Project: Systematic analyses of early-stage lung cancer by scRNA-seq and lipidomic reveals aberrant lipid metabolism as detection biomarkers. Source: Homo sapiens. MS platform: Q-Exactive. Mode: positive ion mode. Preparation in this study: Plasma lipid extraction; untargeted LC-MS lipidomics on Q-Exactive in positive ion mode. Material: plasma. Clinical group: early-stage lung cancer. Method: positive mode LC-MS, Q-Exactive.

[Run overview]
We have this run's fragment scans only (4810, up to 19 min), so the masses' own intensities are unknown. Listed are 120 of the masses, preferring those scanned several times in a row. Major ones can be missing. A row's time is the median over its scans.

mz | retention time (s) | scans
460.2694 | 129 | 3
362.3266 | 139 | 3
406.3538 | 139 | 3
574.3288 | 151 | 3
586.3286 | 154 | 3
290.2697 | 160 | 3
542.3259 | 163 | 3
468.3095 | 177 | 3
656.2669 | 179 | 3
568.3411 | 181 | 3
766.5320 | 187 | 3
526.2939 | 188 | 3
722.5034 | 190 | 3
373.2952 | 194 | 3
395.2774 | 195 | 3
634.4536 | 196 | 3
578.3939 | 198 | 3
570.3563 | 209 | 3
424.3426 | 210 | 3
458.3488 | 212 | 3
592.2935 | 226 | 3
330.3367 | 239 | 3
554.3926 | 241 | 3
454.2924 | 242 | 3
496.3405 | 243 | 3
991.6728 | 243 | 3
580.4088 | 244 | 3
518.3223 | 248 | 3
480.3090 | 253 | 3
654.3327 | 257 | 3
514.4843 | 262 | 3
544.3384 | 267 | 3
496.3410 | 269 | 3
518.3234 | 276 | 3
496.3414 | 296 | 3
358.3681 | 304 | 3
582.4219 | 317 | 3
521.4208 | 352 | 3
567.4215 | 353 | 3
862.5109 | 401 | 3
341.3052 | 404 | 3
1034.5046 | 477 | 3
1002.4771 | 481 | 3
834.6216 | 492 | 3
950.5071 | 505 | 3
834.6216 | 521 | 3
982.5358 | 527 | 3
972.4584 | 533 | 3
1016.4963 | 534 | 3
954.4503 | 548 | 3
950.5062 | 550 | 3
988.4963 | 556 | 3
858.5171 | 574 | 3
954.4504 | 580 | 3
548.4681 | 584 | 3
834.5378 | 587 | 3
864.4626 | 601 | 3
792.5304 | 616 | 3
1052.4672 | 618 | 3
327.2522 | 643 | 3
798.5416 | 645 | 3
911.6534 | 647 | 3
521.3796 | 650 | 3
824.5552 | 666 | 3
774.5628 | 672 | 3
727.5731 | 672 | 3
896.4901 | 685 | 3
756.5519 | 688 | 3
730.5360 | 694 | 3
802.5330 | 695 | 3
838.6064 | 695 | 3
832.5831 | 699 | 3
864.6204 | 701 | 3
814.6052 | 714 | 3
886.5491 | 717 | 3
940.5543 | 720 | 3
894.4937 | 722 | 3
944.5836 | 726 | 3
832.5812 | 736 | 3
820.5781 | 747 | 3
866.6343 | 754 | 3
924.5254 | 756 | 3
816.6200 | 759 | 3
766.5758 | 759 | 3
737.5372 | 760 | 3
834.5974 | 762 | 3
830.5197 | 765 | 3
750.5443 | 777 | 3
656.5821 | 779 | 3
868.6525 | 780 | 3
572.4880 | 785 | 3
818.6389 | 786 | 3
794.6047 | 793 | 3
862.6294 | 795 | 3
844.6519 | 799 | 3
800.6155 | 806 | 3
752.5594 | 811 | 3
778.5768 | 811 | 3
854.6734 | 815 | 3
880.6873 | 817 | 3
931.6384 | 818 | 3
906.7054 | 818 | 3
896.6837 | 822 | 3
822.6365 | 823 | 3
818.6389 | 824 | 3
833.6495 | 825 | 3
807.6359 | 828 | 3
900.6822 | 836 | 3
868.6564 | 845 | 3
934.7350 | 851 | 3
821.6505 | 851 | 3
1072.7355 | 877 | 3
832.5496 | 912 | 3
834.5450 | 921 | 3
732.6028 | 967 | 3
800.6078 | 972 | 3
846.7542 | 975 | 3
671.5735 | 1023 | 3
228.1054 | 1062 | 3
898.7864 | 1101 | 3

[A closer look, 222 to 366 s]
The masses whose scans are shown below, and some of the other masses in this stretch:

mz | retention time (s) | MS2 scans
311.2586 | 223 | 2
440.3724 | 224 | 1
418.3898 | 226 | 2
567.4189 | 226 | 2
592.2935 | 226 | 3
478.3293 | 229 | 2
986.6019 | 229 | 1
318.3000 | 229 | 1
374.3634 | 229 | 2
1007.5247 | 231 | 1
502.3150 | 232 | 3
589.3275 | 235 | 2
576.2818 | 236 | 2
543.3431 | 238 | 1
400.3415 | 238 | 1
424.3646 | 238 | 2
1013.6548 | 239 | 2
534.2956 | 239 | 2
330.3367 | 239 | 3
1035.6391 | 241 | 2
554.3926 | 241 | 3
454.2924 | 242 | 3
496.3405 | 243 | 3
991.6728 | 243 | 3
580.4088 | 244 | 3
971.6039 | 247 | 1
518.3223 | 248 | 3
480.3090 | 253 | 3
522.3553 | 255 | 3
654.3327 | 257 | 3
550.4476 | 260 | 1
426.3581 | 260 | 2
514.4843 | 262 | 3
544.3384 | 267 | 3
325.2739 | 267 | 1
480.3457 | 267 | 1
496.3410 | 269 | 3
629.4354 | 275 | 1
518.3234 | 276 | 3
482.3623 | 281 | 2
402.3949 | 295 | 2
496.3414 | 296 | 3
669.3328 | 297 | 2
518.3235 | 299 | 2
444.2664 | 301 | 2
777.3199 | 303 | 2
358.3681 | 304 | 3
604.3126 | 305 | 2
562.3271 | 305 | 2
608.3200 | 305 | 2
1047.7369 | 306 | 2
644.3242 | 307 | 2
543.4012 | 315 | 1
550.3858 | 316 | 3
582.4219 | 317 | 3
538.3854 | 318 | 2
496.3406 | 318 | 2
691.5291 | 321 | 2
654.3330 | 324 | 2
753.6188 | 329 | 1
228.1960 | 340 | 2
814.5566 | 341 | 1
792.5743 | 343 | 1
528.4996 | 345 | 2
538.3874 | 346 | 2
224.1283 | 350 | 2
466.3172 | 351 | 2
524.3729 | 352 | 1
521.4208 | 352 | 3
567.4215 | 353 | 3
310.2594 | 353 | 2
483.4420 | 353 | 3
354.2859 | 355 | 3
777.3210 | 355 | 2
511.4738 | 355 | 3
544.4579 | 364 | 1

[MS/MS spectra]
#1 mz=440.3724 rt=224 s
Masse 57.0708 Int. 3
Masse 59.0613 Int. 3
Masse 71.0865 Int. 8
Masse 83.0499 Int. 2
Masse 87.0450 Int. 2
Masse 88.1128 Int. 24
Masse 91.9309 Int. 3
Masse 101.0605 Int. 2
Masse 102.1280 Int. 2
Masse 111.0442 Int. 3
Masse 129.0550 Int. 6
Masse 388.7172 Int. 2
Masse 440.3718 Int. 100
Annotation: Tentatively CCCCCCCCCCCCCCCCN(CCOCCO)CCOCCO or a related isomer (C24H51NO4, [M+Na]+). Class: Organonitrogen compounds. Another ion of the same compound would help confirm this.
Peaks:
- 57.0708 C4H9+
- 71.0865 C5H11+
- 83.0499 C5H7O+
- 87.0450 C4H7O2+
- 88.1128 C5H14N+
- 101.0605 C5H9O2+
- 102.1280 C6H16N+
- 111.0442 C6H7O2+
- 129.0550 C6H9O3+
- 440.3718 C24H51NNaO4+ precursor

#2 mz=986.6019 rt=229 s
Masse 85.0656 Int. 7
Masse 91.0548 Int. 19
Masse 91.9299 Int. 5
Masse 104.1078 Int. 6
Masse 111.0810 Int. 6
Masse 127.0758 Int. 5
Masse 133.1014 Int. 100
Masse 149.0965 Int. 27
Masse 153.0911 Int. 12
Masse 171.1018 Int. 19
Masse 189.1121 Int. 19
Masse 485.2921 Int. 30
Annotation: Likely CCCc1ccc(C2OC(C(O)CO)C3OC(c4ccc(CCC)cc4)OC(CCC)C3O2)cc1 (C29H40O6, [2M+NH4]+). Class: Benzene and substituted derivatives. Another ion of the same compound would help confirm this.
Peaks:
- 85.0656 C5H9O+
- 91.0548 C7H7+ benzyl/tropylium
- 104.1078 C5H14NO+
- 111.0810 C7H11O+
- 127.0758 C7H11O2+
- 133.1014 C10H13+
- 149.0965 C10H13O+
- 153.0911 C9H13O2+
- 171.1018 C9H15O3+
- 189.1121 C9H17O4+
- 485.2921 C29H41O6+

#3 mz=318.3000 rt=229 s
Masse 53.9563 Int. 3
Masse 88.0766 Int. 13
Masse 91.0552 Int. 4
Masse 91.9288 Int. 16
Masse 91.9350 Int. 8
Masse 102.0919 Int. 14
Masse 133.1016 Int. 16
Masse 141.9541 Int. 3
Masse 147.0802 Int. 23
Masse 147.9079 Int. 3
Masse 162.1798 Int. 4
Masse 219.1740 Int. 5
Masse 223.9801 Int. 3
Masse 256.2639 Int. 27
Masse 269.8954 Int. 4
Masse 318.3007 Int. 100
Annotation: Best ion formula, uncertain: C18H40NO3+.
Peaks:
- 88.0766 C4H10NO+
- 91.0552 C7H7+
- 102.0919 C5H12NO+
- 133.1016 C10H13+
- 256.2639 C16H34NO+ (C2H6O2 lost)
- 318.3007 C18H40NO3+ precursor

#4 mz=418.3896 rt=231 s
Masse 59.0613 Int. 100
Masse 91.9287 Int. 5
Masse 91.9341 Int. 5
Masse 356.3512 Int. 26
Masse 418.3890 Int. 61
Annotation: Elutes with scan 1, and together they fit one molecule, C24H51NO4, as [M+Na]+ there and [M+H]+ here. The ion is then C24H52NO4+.

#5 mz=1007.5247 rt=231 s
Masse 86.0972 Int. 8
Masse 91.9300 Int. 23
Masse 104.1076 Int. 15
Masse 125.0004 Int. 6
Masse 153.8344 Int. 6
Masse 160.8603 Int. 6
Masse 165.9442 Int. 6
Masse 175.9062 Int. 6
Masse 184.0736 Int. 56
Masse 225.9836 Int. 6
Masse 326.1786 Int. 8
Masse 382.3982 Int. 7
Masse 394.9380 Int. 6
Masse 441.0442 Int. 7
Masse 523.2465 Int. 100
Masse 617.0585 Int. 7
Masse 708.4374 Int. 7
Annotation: Elutes with scan 2, and together they fit one molecule, C29H40O6, as [2M+NH4]+ there and [2M+K]+ here. From this scan alone: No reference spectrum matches. No confident formula. By mass alone: 104.1076 C5H14NO+, 86.0972 C5H12N+.

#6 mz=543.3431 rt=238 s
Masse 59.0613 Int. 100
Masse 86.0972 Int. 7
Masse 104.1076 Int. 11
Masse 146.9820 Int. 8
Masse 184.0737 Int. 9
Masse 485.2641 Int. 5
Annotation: Ion formula C31H47N2O6+; adduct and structure open. Another ion of the same compound would help confirm this.
Peaks:
- 59.0613 C2H7N2+
- 86.0972 C5H12N+
- 104.1076 C5H14NO+
- 485.2641 C27H37N2O6+ (C4H10 lost)

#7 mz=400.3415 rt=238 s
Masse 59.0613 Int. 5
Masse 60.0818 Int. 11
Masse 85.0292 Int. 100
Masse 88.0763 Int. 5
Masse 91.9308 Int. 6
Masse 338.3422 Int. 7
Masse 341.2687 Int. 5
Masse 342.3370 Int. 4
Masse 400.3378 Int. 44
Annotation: Level 3: CAR 16:0 | C23H45NO4 | [M+H]+.
Peaks:
- 60.0818 C3H10N+
- 85.0292 C4H5O2+
- 88.0763 C4H10NO+
- 338.3422 C22H44NO+ (CH2O3 lost)
- 341.2687 C20H37O4+ (C3H9N lost)
- 342.3370 C21H44NO2+ (C2H2O2 lost)

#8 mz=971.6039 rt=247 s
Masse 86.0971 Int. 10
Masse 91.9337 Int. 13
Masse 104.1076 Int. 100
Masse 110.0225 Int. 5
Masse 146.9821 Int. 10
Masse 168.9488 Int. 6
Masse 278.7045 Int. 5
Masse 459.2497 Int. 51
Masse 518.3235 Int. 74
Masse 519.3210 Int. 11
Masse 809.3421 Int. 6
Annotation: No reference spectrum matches. No confident formula. By mass alone: 104.1076 C5H14NO+, 86.0971 C5H12N+.

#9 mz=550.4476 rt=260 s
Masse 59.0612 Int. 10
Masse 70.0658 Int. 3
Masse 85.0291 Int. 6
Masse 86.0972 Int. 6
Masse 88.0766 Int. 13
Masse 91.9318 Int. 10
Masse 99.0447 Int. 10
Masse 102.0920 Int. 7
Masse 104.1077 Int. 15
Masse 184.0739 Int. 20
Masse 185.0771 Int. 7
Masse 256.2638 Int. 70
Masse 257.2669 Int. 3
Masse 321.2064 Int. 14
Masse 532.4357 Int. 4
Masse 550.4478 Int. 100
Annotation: Level 4: C33H59NO5 | [M+H]+.
Peaks:
- 70.0658 C4H8N+
- 85.0291 C4H5O2+
- 86.0972 C5H12N+
- 88.0766 C4H10NO+
- 99.0447 C5H7O2+
- 102.0920 C5H12NO+
- 104.1077 C5H14NO+
- 256.2638 C16H34NO+
- 321.2064 C19H29O4+
- 532.4357 C33H58NO4+ (H2O lost)
- 550.4478 C33H60NO5+ precursor

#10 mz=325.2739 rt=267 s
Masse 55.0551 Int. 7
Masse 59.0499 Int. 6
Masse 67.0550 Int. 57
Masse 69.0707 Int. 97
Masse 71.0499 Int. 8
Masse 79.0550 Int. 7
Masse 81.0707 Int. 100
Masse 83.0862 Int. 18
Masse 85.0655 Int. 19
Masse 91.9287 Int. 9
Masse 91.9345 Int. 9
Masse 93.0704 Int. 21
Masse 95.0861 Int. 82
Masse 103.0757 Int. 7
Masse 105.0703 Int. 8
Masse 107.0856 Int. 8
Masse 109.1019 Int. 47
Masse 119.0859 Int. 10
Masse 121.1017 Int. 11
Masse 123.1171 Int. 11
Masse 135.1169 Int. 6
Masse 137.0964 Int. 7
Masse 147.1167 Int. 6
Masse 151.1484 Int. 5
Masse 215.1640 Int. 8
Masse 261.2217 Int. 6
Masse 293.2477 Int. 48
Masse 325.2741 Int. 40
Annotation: Ion formula C20H37O3+; adduct and structure open.
Peaks:
- 55.0551 C4H7+
- 59.0499 C3H7O+
- 67.0550 C5H7+
- 69.0707 C5H9+
- 71.0499 C4H7O+
- 79.0550 C6H7+
- 81.0707 C6H9+
- 83.0862 C6H11+
- 85.0655 C5H9O+
- 93.0704 C7H9+
- 95.0861 C7H11+
- 103.0757 C5H11O2+
- 105.0703 C8H9+
- 107.0856 C8H11+
- 109.1019 C8H13+
- 119.0859 C9H11+
- 121.1017 C9H13+
- 123.1171 C9H15+
- 135.1169 C10H15+
- 137.0964 C9H13O+
- 147.1167 C11H15+
- 151.1484 C11H19+
- 215.1640 C12H23O3+
- 261.2217 C18H29O+
- 293.2477 C19H33O2+ (CH4O lost)
- 325.2741 C20H37O3+ precursor

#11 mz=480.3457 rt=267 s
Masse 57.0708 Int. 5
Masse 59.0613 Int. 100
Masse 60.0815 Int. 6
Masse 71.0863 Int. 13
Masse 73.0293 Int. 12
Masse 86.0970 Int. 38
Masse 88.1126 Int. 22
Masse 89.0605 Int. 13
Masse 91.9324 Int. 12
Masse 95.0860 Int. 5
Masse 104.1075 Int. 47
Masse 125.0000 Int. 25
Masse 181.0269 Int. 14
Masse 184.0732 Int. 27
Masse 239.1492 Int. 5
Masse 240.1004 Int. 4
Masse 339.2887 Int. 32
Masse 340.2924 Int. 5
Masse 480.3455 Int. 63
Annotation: Ion formula C24H51NO6P+; adduct and structure open. Class: Glycerophospholipids.
Peaks:
- 57.0708 C4H9+
- 60.0815 C3H10N+
- 71.0863 C5H11+
- 73.0293 C3H5O2+
- 86.0970 C5H12N+
- 88.1126 C5H14N+
- 95.0860 C7H11+
- 104.1075 C5H14NO+
- 125.0000 C2H6O4P+
- 181.0269 C5H10O5P+
- 240.1004 C8H19NO5P+
- 339.2887 C21H39O3+
- 480.3455 C24H51NO6P+ precursor

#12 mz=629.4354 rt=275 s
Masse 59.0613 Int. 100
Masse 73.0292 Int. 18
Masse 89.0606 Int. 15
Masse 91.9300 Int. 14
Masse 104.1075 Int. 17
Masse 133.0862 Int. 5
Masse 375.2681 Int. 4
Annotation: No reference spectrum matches. No confident formula. By mass alone: 104.1075 C5H14NO+, 89.0606 C4H9O2+, 73.0292 C3H5O2+, 59.0613 C2H7N2+.

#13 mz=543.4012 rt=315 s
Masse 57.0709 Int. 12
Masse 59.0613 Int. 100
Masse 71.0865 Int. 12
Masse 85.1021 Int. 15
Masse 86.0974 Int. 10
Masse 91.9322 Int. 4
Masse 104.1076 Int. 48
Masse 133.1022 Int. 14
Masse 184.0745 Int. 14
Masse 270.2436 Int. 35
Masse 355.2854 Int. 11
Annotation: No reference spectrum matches. Candidate ion formulas, none certain: C29H55N2O7+, score 0.28. By mass alone: 133.1022 C10H13+, 104.1076 C5H14NO+, 86.0974 C5H12N+, 85.1021 C6H13+, 71.0865 C5H11+, 59.0613 C2H7N2+, 57.0709 C4H9+.

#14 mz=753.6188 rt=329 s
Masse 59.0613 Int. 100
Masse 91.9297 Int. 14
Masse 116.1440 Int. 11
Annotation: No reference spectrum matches. No confident formula. By mass alone: 116.1440 C7H18N+, 59.0613 C2H7N2+.

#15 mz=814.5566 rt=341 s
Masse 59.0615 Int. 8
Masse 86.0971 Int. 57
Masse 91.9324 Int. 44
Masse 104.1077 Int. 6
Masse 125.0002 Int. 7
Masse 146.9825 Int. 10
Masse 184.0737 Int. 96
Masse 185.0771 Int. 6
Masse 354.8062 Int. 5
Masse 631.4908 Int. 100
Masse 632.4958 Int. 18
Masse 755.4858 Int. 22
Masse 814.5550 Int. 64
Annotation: Ion formula C42H82NNaO10P+; adduct and structure open. Class: Glycerophospholipids.
Peaks:
- 86.0971 C5H12N+
- 104.1077 C5H14NO+
- 146.9825 C2H5NaO4P+
- 755.4858 C39H73NaO10P+ (C3H9N lost)
- 814.5550 C42H82NNaO10P+ precursor

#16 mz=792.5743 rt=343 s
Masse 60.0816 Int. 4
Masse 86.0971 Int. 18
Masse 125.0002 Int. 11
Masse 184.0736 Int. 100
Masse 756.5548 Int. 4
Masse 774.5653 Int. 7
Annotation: Lipid PC 34:1;O2 (C42H82NO10P, [M+H]+); chains and positions are not fixed.
Peaks:
- 60.0816 C3H10N+
- 86.0971 C5H12N+
- 125.0002 C2H6O4P+
- 756.5548 C42H79NO8P+ (2 H2O lost)
- 774.5653 C42H81NO9P+ (H2O lost)

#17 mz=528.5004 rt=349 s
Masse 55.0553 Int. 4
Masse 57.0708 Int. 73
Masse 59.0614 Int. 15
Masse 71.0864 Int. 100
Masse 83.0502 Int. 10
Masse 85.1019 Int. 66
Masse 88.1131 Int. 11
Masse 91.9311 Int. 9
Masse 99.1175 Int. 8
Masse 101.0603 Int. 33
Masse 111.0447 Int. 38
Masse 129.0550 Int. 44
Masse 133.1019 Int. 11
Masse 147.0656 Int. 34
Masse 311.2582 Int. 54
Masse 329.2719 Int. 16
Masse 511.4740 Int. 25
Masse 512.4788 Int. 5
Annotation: Ion formula C32H66NO4+; adduct and structure open. Class: Fatty Acyls.
Peaks:
- 55.0553 C4H7+
- 57.0708 C4H9+
- 71.0864 C5H11+
- 83.0502 C5H7O+
- 85.1019 C6H13+
- 99.1175 C7H15+
- 101.0603 C5H9O2+
- 111.0447 C6H7O2+
- 129.0550 C6H9O3+
- 133.1019 C10H13+
- 147.0656 C6H11O4+
- 329.2719 C19H37O4+
- 511.4740 C32H63O4+ (NH3 lost)

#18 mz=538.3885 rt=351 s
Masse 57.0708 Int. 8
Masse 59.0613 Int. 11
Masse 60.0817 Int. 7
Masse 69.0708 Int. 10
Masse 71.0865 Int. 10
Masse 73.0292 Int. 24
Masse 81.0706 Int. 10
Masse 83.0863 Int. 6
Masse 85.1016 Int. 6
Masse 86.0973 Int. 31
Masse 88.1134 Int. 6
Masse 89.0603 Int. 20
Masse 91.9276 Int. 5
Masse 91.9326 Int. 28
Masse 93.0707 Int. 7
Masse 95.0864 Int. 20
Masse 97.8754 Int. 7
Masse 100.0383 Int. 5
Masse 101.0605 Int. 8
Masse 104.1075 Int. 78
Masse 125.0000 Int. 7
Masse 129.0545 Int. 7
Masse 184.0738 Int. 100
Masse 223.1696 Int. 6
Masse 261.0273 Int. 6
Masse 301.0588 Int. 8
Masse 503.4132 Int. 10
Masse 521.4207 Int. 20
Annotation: lysophosphatidylcholine; LPC 19:0; C27H56NO7P; [M+H]+.
Peaks:
- 57.0708 C4H9+
- 60.0817 C3H10N+
- 69.0708 C5H9+
- 71.0865 C5H11+
- 73.0292 C3H5O2+
- 81.0706 C6H9+
- 83.0863 C6H11+
- 85.1016 C6H13+
- 86.0973 C5H12N+
- 88.1134 C5H14N+
- 93.0707 C7H9+
- 95.0864 C7H11+
- 101.0605 C5H9O2+
- 104.1075 C5H14NO+
- 125.0000 C2H6O4P+
- 129.0545 C6H9O3+
- 223.1696 C14H23O2+

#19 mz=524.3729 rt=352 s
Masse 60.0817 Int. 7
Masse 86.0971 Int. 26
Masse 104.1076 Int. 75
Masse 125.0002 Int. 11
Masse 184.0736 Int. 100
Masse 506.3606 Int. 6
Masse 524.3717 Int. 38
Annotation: Fragments are those of a lysophosphatidylcholine. Mass fits LPC 18:0, C26H54NO7P, as [M+H]+.
Peaks:
- 60.0817 C3H10N+
- 86.0971 C5H12N+
- 104.1076 C5H14NO+
- 125.0002 C2H6O4P+
- 506.3606 C26H53NO6P+ (H2O lost)
- 524.3717 C26H55NO7P+ precursor

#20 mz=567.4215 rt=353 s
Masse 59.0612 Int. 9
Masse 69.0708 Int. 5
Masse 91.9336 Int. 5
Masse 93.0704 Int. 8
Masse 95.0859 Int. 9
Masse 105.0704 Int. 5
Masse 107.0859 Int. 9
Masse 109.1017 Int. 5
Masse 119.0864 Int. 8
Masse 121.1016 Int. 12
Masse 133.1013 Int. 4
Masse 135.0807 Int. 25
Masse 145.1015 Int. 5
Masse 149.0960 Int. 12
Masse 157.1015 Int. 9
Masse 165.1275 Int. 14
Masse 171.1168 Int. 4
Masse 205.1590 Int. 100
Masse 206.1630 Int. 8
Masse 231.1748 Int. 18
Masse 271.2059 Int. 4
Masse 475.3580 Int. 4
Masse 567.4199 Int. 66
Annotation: C40H55O2+; most likely C40H54O2 as [M+H]+. No structure assigned. Class: Prenol lipids.
Peaks:
- 69.0708 C5H9+
- 93.0704 C7H9+
- 95.0859 C7H11+
- 105.0704 C8H9+
- 107.0859 C8H11+
- 109.1017 C8H13+
- 119.0864 C9H11+
- 121.1016 C9H13+
- 133.1013 C10H13+
- 135.0807 C9H11O+
- 145.1015 C11H13+
- 149.0960 C10H13O+
- 157.1015 C12H13+
- 165.1275 C11H17O+
- 171.1168 C13H15+
- 205.1590 C14H21O+
- 231.1748 C16H23O+
- 271.2059 C19H27O+
- 475.3580 C33H47O2+ (C7H8 lost)
- 567.4199 C40H55O2+ precursor
Chance of each structure for C40H54O2 [M+H]+:
- 8% CC(C=CC=CC(C)=CC=CC(C)=C1C=C2C(C)(C)CCCC2(C)O1)=CC=CC(C)=C1C=C2C(C)(C)CCCC2(C)O1
- 7% CC(C=CC=C(C)C=CC1=C(C)C(=O)CCC1(C)C)=CC=CC=C(C)C=CC=C(C)C=CC12OC1(C)CCCC2(C)C
- 4% CC(C=CC=CC(C)=CC=CC(C)=CC=C1C(C)=C(O)CCC1(C)C)=CC=CC(C)=CC=C1C(C)=C(O)CCC1(C)C
- 3% 3'-Hydroxyechinenone, CC(C=CC=C(C)C=CC1=C(C)CC(O)CC1(C)C)=CC=CC=C(C)C=CC=C(C)C=CC1=C(C)C(=O)CCC1(C)C
- 78% not listed

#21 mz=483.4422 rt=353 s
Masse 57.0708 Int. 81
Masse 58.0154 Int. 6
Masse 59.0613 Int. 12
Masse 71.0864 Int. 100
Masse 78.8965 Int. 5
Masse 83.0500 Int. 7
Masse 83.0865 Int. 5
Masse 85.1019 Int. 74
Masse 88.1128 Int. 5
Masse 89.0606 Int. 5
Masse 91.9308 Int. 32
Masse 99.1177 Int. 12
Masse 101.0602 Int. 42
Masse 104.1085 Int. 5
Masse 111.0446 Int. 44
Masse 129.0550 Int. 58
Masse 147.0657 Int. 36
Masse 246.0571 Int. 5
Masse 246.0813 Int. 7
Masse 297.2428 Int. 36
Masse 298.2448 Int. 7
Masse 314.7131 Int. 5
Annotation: C30H59O4+; most likely C30H58O4 as [M+H]+. No structure assigned. Class: Fatty Acyls.
Peaks:
- 57.0708 C4H9+
- 71.0864 C5H11+
- 83.0500 C5H7O+
- 83.0865 C6H11+
- 85.1019 C6H13+
- 99.1177 C7H15+
- 101.0602 C5H9O2+
- 111.0446 C6H7O2+
- 129.0550 C6H9O3+
- 147.0657 C6H11O4+
- 297.2428 C18H33O3+
Chance of each structure for C30H58O4 [M+H]+:
- 24% bis(10-methylundecyl) hexanedioate, CC(C)CCCCCCCCCOC(=O)CCCCC(=O)OCCCCCCCCCC(C)C
- 9% didodecyl hexanedioate, CCCCCCCCCCCCOC(=O)CCCCC(=O)OCCCCCCCCCCCC
- 5% bis(2-ethyldecyl) hexanedioate, CCCCCCCCC(CC)COC(=O)CCCCC(=O)OCC(CC)CCCCCCCC
- 4% bis(2-butyloctyl) hexanedioate, CCCCCCC(CCCC)COC(=O)CCCCC(=O)OCC(CCCC)CCCCCC
- 58% not listed

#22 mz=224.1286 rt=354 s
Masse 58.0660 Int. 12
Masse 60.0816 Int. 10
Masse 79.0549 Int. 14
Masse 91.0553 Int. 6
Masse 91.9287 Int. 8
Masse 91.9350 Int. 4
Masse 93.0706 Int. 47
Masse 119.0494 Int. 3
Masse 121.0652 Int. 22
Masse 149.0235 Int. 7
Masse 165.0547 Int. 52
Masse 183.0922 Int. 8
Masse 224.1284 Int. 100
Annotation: Ion formula C12H18NO3+; adduct and structure open.
Peaks:
- 58.0660 C3H8N+
- 60.0816 C3H10N+
- 79.0549 C6H7+
- 91.0553 C7H7+
- 93.0706 C7H9+
- 119.0494 C8H7O+
- 121.0652 C8H9O+
- 165.0547 C9H9O3+ (C3H9N lost)
- 224.1284 C12H18NO3+ precursor
Chance of each structure for C12H18NO3 [M]+:
- 10% tyrosine betaine, C[N+](C)(C)C(Cc1ccc(O)cc1)C(=O)O
- 5% C[N+](C)(C)CC(OC(=O)O)c1ccccc1 (in silico)
- 85% not listed

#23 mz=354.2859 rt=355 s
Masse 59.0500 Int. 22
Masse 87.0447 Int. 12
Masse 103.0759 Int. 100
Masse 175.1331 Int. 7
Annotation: C17H40NO6+; most likely C17H36O6 as [M+NH4]+. No structure assigned. Class: Organooxygen compounds.
Peaks:
- 59.0500 C3H7O+
- 87.0447 C4H7O2+
- 103.0759 C5H11O2+
- 175.1331 C9H19O3+
Chance of each structure for C17H36O6 [M+NH4]+:
- 42% CCCCOCCOCCOCOCCOCCOCCCC
- 58% not listed

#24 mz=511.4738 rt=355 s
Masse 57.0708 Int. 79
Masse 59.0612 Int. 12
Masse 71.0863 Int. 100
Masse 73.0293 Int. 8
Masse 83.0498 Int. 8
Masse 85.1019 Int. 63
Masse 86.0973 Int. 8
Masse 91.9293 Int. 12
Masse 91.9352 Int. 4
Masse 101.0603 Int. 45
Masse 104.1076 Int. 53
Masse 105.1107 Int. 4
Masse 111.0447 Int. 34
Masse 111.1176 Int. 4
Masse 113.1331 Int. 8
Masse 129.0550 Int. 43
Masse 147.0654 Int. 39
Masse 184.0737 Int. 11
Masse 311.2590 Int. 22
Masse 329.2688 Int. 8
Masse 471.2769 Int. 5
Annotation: Ion formula C32H63O4+; adduct and structure open.
Peaks:
- 57.0708 C4H9+
- 71.0863 C5H11+
- 73.0293 C3H5O2+
- 83.0498 C5H7O+
- 85.1019 C6H13+
- 101.0603 C5H9O2+
- 111.0447 C6H7O2+
- 111.1176 C8H15+
- 113.1331 C8H17+
- 129.0550 C6H9O3+
- 147.0654 C6H11O4+
- 311.2590 C19H35O3+
- 329.2688 C19H37O4+

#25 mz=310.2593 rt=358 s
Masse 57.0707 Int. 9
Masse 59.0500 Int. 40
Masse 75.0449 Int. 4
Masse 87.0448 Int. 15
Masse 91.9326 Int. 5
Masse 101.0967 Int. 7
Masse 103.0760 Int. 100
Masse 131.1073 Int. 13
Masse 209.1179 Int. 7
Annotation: C15H36NO5+; most likely C15H32O5 as [M+NH4]+. No structure assigned.
Peaks:
- 57.0707 C4H9+
- 59.0500 C3H7O+
- 75.0449 C3H7O2+
- 87.0448 C4H7O2+
- 101.0967 C6H13O+
- 103.0760 C5H11O2+
- 131.1073 C7H15O2+
Chance of each structure for C15H32O5 [M+NH4]+:
- 19% CCCCOCCOCCOCOCCOCCCC (in silico)
- 81% not listed

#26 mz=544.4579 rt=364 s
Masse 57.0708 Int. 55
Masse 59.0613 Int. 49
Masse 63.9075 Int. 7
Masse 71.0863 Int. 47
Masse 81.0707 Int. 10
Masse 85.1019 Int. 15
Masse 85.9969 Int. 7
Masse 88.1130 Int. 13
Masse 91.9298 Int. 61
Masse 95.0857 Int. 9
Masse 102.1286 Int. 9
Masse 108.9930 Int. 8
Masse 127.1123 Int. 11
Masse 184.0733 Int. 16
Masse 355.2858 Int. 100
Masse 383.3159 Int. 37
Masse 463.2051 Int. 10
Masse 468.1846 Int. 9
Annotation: C31H62NO6+; most likely C31H58O6 as [M+NH4]+. No structure assigned.
Peaks:
- 57.0708 C4H9+
- 71.0863 C5H11+
- 81.0707 C6H9+
- 85.1019 C6H13+
- 95.0857 C7H11+
- 127.1123 C8H15O+
- 355.2858 C21H39O4+
- 383.3159 C23H43O4+

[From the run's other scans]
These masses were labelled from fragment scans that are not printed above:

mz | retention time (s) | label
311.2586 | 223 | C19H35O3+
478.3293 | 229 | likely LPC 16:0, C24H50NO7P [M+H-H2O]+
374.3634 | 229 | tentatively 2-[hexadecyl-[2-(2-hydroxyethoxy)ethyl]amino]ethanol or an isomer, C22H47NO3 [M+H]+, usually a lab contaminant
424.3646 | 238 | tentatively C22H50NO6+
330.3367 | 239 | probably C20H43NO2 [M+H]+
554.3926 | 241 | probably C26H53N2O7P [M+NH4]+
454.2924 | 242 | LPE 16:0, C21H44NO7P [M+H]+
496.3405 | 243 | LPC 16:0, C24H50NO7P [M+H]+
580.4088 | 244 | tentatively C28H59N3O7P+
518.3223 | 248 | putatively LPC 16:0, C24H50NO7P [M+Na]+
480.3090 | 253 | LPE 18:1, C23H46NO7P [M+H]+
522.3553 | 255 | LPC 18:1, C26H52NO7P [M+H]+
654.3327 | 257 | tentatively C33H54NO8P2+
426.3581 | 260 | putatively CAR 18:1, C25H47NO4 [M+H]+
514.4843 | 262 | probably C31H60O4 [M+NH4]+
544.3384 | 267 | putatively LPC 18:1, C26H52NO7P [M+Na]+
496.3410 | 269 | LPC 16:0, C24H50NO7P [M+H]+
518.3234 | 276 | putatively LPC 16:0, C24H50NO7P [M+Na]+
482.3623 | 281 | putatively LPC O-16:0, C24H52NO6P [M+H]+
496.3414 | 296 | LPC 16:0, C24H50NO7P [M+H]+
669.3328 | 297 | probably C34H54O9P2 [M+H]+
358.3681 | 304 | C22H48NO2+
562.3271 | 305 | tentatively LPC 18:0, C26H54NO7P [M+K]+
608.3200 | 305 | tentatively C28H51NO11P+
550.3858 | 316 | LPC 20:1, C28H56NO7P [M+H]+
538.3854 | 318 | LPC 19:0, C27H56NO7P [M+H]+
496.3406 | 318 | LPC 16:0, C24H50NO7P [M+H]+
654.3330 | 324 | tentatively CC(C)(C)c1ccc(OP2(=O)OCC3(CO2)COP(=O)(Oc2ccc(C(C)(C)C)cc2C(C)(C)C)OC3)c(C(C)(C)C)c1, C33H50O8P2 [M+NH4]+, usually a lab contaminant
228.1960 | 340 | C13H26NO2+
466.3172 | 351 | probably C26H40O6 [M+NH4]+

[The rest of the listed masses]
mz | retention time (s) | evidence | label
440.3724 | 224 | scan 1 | tentatively CCCCCCCCCCCCCCCCN(CCOCCO)CCOCCO or an isomer, C24H51NO4 [M+Na]+, usually a lab contaminant
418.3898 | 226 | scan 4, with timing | probably [M+H]+ of the molecule that gives 440.3724 (tentatively CCCCCCCCCCCCCCCCN(CCOCCO)CCOCCO or an isomer), usually a lab contaminant
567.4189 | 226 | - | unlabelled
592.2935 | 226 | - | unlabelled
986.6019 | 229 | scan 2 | likely CCCc1ccc(C2OC(C(O)CO)C3OC(c4ccc(CCC)cc4)OC(CCC)C3O2)cc1, C29H40O6 [2M+NH4]+
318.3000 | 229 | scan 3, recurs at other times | tentatively C18H40NO3+ (perhaps background, or a peak's tail)
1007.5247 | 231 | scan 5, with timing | probably [2M+K]+ of the molecule that gives 986.6019 (C29H40O6)
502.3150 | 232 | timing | probably [M+NH4]+ of the molecule that gives 986.6019 (C29H40O6)
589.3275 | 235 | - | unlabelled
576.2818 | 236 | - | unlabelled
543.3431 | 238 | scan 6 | probably C31H47N2O6+
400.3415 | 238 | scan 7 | CAR 16:0, C23H45NO4 [M+H]+
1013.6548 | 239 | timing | probably [2M+Na]+ of the molecule that gives 496.3405 (LPC 16:0)
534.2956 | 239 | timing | probably [M+K]+ of the molecule that gives 496.3405 (LPC 16:0)
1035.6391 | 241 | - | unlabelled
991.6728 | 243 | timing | probably [2M+H]+ of the molecule that gives 496.3405 (LPC 16:0)
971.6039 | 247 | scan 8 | unlabelled
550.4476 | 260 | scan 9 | probably C33H59NO5 [M+H]+
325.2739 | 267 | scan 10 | C20H37O3+
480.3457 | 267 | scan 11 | C24H51NO6P+
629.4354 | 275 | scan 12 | unlabelled
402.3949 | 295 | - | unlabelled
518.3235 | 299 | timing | probably [M+Na]+ of the molecule that gives 496.3414 (LPC 16:0)
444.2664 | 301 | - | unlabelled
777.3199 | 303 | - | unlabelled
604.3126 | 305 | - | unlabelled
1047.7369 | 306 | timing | probably [2M+H]+ of the molecule that gives 562.3271 (tentatively LPC 18:0)
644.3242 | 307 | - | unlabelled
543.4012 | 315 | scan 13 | unlabelled
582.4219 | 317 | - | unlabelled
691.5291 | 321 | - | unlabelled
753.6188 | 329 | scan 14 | unlabelled
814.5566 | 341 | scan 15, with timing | probably [M+Na]+ of the molecule that gives 792.5743 (PC 34:1;O2)
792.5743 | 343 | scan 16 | PC 34:1;O2, C42H82NO10P [M+H]+
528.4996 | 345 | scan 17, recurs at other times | C32H66NO4+ (perhaps background, or a peak's tail)
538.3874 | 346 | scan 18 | LPC 19:0, C27H56NO7P [M+H]+
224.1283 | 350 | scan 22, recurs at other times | C12H18NO3+ (perhaps background, or a peak's tail)
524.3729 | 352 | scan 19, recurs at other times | LPC 18:0, C26H54NO7P [M+H]+ (perhaps background, or a peak's tail)
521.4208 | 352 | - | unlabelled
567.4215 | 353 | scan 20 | probably C40H54O2 [M+H]+
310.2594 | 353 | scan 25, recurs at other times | probably C15H32O5 [M+NH4]+ (perhaps background, or a peak's tail)
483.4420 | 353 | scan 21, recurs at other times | probably C30H58O4 [M+H]+ (perhaps background, or a peak's tail)
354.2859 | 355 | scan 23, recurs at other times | probably C17H36O6 [M+NH4]+ (perhaps background, or a peak's tail)
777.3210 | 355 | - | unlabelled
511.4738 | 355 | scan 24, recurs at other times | C32H63O4+ (perhaps background, or a peak's tail)
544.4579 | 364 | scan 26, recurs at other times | probably C31H58O6 [M+NH4]+ (perhaps background, or a peak's tail)

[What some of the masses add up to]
- At 224 s, 2 masses probably come from one molecule, tentatively CCCCCCCCCCCCCCCCN(CCOCCO)CCOCCO or an isomer (C24H51NO4), usually a lab contaminant: 440.3724 [M+Na]+ and 418.3898 [M+H]+.
- At 229 s, 3 masses probably come from one molecule, likely CCCc1ccc(C2OC(C(O)CO)C3OC(c4ccc(CCC)cc4)OC(CCC)C3O2)cc1 (C29H40O6): 986.6019 [2M+NH4]+, 502.3150 [M+NH4]+ and 1007.5247 [2M+K]+.
- At 243 s, 4 masses probably come from one molecule, LPC 16:0 (C24H50NO7P): 496.3405 [M+H]+, 534.2956 [M+K]+, 991.6728 [2M+H]+ and 1013.6548 [2M+Na]+.
- At 296 s, 2 masses probably come from one molecule, LPC 16:0 (C24H50NO7P): 496.3414 [M+H]+ and 518.3235 [M+Na]+.
- At 305 s, 2 masses probably come from one molecule, tentatively LPC 18:0 (C26H54NO7P): 562.3271 [M+K]+ and 1047.7369 [2M+H]+.
- At 343 s, 2 masses probably come from one molecule, PC 34:1;O2 (C42H82NO10P): 792.5743 [M+H]+ and 814.5566 [M+Na]+.